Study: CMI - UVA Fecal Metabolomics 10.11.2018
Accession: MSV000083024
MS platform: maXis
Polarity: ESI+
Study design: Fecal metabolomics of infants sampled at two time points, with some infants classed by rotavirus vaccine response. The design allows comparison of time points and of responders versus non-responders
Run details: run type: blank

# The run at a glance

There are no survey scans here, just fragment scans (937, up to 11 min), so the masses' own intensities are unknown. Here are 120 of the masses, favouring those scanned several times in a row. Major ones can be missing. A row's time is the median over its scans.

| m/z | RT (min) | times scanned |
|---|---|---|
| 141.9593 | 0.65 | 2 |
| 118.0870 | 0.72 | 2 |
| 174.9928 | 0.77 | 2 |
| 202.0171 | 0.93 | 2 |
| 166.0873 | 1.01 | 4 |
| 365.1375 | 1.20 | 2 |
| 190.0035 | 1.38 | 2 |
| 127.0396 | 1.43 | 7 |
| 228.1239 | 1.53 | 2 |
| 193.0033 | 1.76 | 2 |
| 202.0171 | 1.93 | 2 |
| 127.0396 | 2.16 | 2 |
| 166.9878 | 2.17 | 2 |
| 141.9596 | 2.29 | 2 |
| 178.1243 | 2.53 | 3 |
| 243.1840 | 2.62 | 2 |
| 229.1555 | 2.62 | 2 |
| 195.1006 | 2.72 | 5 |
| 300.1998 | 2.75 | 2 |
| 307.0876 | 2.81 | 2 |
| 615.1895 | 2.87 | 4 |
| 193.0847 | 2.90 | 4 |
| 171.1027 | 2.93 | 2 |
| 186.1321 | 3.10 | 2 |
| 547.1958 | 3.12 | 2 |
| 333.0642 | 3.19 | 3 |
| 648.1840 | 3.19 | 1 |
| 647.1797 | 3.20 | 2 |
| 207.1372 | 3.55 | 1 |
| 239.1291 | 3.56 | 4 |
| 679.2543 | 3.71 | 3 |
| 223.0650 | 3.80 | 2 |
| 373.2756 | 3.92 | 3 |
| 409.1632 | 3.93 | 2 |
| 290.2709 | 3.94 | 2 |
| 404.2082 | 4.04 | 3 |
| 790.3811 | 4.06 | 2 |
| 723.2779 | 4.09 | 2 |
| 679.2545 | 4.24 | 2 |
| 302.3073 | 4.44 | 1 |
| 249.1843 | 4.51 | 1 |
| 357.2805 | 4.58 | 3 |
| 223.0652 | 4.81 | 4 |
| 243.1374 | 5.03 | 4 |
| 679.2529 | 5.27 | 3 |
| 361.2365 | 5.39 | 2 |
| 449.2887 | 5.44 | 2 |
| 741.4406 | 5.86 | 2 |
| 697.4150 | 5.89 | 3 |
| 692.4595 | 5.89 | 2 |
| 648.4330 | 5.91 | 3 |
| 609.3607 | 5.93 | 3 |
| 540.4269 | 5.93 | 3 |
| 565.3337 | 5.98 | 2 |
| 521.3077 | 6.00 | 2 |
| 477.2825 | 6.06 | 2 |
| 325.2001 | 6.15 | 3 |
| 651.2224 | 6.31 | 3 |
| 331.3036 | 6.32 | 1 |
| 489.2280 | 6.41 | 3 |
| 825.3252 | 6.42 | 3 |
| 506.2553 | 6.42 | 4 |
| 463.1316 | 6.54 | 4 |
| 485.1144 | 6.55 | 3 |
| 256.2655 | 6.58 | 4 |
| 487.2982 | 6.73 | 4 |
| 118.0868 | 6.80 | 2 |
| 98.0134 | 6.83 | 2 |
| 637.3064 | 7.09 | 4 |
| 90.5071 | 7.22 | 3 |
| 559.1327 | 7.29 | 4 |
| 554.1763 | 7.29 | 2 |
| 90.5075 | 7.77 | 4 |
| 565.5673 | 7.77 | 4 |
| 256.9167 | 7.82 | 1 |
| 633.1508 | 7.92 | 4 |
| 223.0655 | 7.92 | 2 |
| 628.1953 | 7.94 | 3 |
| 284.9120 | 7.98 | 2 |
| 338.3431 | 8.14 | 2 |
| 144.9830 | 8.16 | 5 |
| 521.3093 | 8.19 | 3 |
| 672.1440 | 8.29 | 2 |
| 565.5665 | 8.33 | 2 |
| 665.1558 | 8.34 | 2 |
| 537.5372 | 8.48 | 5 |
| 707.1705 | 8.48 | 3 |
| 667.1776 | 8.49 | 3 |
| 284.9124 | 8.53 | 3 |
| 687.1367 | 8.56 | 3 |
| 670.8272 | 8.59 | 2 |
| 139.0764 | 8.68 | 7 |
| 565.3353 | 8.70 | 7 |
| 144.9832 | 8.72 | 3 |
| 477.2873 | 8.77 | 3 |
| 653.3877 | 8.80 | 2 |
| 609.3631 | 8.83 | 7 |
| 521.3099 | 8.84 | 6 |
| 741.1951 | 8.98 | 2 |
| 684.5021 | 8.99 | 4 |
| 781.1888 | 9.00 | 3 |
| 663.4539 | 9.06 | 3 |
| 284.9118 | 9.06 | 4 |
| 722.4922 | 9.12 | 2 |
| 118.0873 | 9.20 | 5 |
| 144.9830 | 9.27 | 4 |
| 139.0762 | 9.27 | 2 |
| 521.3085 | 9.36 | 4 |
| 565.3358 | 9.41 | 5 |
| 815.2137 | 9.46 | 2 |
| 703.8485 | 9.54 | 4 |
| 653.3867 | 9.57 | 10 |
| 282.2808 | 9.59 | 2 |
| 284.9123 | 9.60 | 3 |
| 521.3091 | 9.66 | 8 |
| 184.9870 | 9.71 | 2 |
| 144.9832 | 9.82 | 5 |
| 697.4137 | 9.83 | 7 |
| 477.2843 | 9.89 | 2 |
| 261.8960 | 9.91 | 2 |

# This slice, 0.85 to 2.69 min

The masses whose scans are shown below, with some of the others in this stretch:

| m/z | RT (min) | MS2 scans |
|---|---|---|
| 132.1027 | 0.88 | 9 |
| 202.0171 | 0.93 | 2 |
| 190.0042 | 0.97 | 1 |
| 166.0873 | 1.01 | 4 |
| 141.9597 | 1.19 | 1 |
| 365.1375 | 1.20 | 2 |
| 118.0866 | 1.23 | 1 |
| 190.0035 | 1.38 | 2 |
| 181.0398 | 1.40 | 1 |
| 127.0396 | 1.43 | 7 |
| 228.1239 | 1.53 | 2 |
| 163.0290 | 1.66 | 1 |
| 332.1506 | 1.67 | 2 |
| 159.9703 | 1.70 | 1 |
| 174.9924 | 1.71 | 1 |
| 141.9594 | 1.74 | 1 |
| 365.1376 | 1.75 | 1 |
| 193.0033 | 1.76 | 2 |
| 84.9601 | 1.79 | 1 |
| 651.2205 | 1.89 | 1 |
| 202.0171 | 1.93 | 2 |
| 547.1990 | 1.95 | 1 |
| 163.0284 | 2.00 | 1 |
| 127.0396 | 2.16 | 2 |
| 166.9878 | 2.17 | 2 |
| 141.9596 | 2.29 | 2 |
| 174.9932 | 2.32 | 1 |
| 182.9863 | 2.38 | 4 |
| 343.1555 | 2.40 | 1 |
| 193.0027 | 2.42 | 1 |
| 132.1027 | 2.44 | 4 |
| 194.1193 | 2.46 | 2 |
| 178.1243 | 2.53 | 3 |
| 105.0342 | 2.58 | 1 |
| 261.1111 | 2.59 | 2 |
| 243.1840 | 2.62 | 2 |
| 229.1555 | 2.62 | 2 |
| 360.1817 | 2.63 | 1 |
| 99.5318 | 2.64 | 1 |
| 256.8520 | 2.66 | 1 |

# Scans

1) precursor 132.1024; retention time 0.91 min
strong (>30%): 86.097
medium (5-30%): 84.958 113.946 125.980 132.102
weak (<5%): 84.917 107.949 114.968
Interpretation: Ion C6H14NO2+, likely [M+H]+ of C6H13NO2; structure open. Estimated probability 0.99. Likely class: Carboxylic acids and derivatives.
Peak formulas, by exact mass: 132.102 C6H14NO2+ precursor | 86.097 C5H12N+
Possible structures for C6H13NO2 [M+H]+ (probability): 0.13 Isoleucine, CCC(C)C(N)C(=O)O | 0.05 Leucine, CC(C)CC(N)C(=O)O | 0.82 not listed

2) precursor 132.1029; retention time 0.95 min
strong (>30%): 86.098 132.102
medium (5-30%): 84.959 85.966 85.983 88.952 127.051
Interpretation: Ion C6H14NO2+, likely [M+H]+ of C6H13NO2; structure open. Estimated probability 0.96. Likely class: Carboxylic acids and derivatives.
Peak formulas, by exact mass: 132.102 C6H14NO2+ precursor | 86.098 C5H12N+
Possible structures for C6H13NO2 [M+H]+ (probability): 0.13 Leucine, CC(C)CC(N)C(=O)O | 0.05 Isoleucine, CCC(C)C(N)C(=O)O | 0.82 not listed

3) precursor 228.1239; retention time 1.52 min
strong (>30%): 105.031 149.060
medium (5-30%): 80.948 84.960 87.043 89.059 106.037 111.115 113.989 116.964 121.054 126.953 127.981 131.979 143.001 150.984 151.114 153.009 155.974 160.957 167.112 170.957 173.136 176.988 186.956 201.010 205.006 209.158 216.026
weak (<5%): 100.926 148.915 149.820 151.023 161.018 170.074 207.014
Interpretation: Composition C11H18NO4+; not identified further. Estimated probability 0.90.
Peak formulas, by exact mass: 149.060 C9H9O2+ | 89.059 C4H9O2+ | 87.043 C4H7O2+
Possible structures for C11H14O4 [M+NH4]+ (probability): 0.29 2-(2-Hydroxyethoxy)ethyl benzoate, O=C(OCCOCCO)c1ccccc1 | 0.04 2-(methoxymethoxy)ethyl benzoate, COCOCCOC(=O)c1ccccc1 | 0.67 not listed

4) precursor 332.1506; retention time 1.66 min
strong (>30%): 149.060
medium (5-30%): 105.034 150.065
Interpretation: Best structure, with high confidence: Diethylene glycol dibenzoate, O=C(OCCOCCOC(=O)c1ccccc1)c1ccccc1 (C18H18O5, [M+NH4]+). Estimated probability 0.97. Likely class: Benzene and substituted derivatives.
Peak formulas, by exact mass: 149.060 C9H9O2+ (*CCOC(=O)c1ccccc1) | 105.034 C7H5O+ benzoyl
Possible structures for C18H18O5 [M+NH4]+ (probability): 0.97 Diethylene glycol dibenzoate, O=C(OCCOCCOC(=O)c1ccccc1)c1ccccc1 | 0.03 not listed

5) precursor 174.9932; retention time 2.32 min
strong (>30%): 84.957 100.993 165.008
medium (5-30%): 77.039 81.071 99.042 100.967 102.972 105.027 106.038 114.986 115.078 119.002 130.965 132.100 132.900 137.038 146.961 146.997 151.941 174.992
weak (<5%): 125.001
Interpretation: Precursor loses C2H4 to 146.961, C2H2O3 to 100.993.

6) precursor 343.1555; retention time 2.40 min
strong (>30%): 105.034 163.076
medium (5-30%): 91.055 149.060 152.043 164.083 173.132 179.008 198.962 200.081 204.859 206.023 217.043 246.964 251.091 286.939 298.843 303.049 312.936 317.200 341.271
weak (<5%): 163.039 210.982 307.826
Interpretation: Likely Di(propylene glycol) dibenzoate, CC(COCC(C)OC(=O)c1ccccc1)OC(=O)c1ccccc1 or a close isomer (C20H22O5, [M+H]+). Estimated probability 0.78. Likely class: Benzene and substituted derivatives.
Peak formulas, by exact mass: 251.091 C13H15O5+ | 173.132 C13H17+ | 164.083 C10H12O2+• | 163.076 C10H11O2+ | 163.039 C9H7O3+ | 149.060 C9H9O2+ | 105.034 C7H5O+ | 91.055 C7H7+
Possible structures for C20H22O5 [M+H]+ (probability): 0.44 Di(propylene glycol) dibenzoate, CC(COCC(C)OC(=O)c1ccccc1)OC(=O)c1ccccc1 | 0.11 2-(2-benzoyloxypropoxy)propyl benzoate, CC(COC(=O)c1ccccc1)OCC(C)OC(=O)c1ccccc1 | 0.10 3-(3-benzoyloxypropoxy)propyl benzoate, O=C(OCCCOCCCOC(=O)c1ccccc1)c1ccccc1 | 0.09 2-(1-benzoyloxypropan-2-yloxy)propyl benzoate, CC(COC(=O)c1ccccc1)OC(C)COC(=O)c1ccccc1 | 0.26 not listed

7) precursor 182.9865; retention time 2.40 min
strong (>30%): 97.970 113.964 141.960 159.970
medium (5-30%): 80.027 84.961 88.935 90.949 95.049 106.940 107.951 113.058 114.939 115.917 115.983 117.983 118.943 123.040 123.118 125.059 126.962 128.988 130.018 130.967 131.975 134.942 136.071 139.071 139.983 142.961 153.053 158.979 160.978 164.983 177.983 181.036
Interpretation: Reads as inorganic or metal-containing ion. This scan alone may not settle the call. Estimated probability 0.78.

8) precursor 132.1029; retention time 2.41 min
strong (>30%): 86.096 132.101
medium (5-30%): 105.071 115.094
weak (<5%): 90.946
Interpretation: Ion C6H14NO2+, likely [M+H]+ of C6H13NO2; structure open. Estimated probability 0.92. Likely class: Carboxylic acids and derivatives.
Peak formulas, by exact mass: 132.101 C6H14NO2+ precursor | 86.096 C5H12N+
Possible structures for C6H13NO2 [M+H]+ (probability): 0.21 Isoleucine, CCC(C)C(N)C(=O)O | 0.05 Leucine, CC(C)CC(N)C(=O)O | 0.74 not listed

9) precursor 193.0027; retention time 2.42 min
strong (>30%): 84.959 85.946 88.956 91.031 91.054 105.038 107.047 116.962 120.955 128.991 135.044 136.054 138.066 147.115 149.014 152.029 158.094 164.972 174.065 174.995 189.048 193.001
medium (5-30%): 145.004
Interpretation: Ion formula probably C8H7ClNaO2+. Some main peaks are unassigned, so the spectrum may be mixed.

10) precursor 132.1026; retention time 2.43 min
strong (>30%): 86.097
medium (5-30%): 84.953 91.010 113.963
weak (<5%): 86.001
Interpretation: Ion C6H14NO2+, likely [M+H]+ of C6H13NO2; structure open. Estimated probability 0.96. Likely class: Carboxylic acids and derivatives.
Peak formulas, by exact mass: 86.097 C5H12N+
Possible structures for C6H13NO2 [M+H]+ (probability): 0.20 Isoleucine, CCC(C)C(N)C(=O)O | 0.05 Leucine, CC(C)CC(N)C(=O)O | 0.75 not listed

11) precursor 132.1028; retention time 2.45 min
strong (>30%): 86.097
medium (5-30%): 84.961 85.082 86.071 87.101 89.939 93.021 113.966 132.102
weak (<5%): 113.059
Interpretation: Ion C6H14NO2+, likely [M+H]+ of C6H13NO2; structure open. Estimated probability 0.92. Likely class: Carboxylic acids and derivatives. This scan alone may not settle the call.
Peak formulas, by exact mass: 132.102 C6H14NO2+ precursor | 86.097 C5H12N+
Possible structures for C6H13NO2 [M+H]+ (probability): 0.44 Leucine, CC(C)CC(N)C(=O)O | 0.06 Isoleucine, CCC(C)C(N)C(=O)O | 0.50 not listed

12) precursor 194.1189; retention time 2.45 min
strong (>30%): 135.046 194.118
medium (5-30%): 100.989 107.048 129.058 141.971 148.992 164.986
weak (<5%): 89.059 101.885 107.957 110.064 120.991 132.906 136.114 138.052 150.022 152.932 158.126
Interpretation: Composition C11H16NO2+; not identified further. This scan alone may not settle the call.

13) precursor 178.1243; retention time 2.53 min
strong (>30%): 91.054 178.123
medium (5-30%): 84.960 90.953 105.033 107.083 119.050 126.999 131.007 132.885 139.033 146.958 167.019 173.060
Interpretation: Ion formula probably C11H16NO+. This scan alone may not settle the call.

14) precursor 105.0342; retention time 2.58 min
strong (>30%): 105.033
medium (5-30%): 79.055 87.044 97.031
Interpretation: Ion formula probably C7H5O+. Possibly formed in the source.

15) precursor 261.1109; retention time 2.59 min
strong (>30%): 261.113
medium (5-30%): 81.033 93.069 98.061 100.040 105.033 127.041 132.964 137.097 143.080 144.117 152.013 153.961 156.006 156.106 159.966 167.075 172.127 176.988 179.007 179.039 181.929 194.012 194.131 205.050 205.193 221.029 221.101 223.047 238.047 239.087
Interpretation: By mass alone: 137.097 C9H13O+, 100.040 C4H6NO2+.

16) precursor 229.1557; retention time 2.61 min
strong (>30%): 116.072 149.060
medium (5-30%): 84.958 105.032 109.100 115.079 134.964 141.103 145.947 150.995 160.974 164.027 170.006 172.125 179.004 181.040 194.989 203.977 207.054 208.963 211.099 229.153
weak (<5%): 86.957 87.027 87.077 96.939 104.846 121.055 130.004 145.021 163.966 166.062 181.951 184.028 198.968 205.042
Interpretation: Composition C11H21N2O3+; not identified further. This scan alone may not settle the call. Some main peaks are unassigned, so the spectrum may be mixed.

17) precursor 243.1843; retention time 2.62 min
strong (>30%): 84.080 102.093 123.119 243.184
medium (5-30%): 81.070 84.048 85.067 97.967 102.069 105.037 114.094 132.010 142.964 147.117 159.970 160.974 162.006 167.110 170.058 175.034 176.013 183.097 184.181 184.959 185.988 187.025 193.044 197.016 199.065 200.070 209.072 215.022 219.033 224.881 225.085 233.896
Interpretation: By mass alone: 147.117 C11H15+, 102.093 C5H12NO+, 84.080 C5H10N+, 81.070 C6H9+.

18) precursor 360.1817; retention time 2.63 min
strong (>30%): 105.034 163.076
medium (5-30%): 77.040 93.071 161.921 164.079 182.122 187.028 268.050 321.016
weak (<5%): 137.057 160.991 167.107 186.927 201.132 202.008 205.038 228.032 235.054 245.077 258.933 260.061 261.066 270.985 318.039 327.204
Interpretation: Composition C20H26NO5+; not identified further. This scan alone may not settle the call. Estimated probability 0.96.
Peak formulas, by exact mass: 163.076 C10H11O2+ | 105.034 C7H5O+ | 93.071 C7H9+

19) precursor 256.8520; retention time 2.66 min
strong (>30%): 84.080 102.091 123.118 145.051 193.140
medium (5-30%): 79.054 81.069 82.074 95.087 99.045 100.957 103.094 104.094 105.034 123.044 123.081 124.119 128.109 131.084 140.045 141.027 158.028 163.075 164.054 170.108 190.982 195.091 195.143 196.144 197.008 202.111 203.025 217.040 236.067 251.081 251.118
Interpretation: No confident match or formula.

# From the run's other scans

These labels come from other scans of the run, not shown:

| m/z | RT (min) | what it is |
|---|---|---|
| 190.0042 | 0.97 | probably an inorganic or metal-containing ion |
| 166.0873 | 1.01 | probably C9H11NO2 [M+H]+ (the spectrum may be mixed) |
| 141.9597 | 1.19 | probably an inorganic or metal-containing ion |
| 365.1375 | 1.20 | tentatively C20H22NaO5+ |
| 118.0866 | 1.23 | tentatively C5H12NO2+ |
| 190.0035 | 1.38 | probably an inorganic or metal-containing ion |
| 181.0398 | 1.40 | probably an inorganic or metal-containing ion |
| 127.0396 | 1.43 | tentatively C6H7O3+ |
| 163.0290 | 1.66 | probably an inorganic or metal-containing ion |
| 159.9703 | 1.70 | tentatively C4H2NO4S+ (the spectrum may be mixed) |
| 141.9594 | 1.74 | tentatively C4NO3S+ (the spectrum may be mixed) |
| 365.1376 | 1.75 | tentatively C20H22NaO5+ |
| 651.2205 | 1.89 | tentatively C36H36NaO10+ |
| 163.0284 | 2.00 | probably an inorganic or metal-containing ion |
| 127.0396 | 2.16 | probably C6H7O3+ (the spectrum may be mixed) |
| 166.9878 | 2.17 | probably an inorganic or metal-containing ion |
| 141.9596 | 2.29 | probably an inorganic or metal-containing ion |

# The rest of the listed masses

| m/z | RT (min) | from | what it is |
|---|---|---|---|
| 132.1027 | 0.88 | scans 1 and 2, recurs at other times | probably C6H13NO2 [M+H]+ (perhaps background, or a peak's tail) |
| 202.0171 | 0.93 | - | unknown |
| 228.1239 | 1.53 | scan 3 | C11H18NO4+ |
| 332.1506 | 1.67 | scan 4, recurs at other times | Diethylene glycol dibenzoate, C18H18O5 [M+NH4]+, usually a lab contaminant (perhaps background, or a peak's tail) |
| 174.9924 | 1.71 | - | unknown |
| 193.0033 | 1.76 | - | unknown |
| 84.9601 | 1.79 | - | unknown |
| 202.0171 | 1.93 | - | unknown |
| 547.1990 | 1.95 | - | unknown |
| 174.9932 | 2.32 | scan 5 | unknown |
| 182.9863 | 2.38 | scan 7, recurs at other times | probably an inorganic or metal-containing ion (perhaps background, or a peak's tail) |
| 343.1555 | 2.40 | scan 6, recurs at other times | likely Di(propylene glycol) dibenzoate or an isomer, C20H22O5 [M+H]+, usually a lab contaminant (perhaps background, or a peak's tail) |
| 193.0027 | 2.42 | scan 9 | tentatively C8H7ClNaO2+ (the spectrum may be mixed) |
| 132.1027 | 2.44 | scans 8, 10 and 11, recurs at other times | probably C6H13NO2 [M+H]+ (perhaps background, or a peak's tail) |
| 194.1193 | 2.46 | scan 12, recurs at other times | probably C11H16NO2+ (perhaps background, or a peak's tail) |
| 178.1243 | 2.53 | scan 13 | tentatively C11H16NO+ |
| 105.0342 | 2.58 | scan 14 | tentatively C7H5O+ |
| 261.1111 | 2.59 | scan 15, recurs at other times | unknown (perhaps background, or a peak's tail) |
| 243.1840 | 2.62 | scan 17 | unknown |
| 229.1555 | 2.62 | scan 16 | probably C11H21N2O3+ (the spectrum may be mixed) |
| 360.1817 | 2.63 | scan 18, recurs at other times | probably C20H26NO5+ (perhaps background, or a peak's tail) |
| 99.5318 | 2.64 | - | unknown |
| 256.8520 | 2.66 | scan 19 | unknown |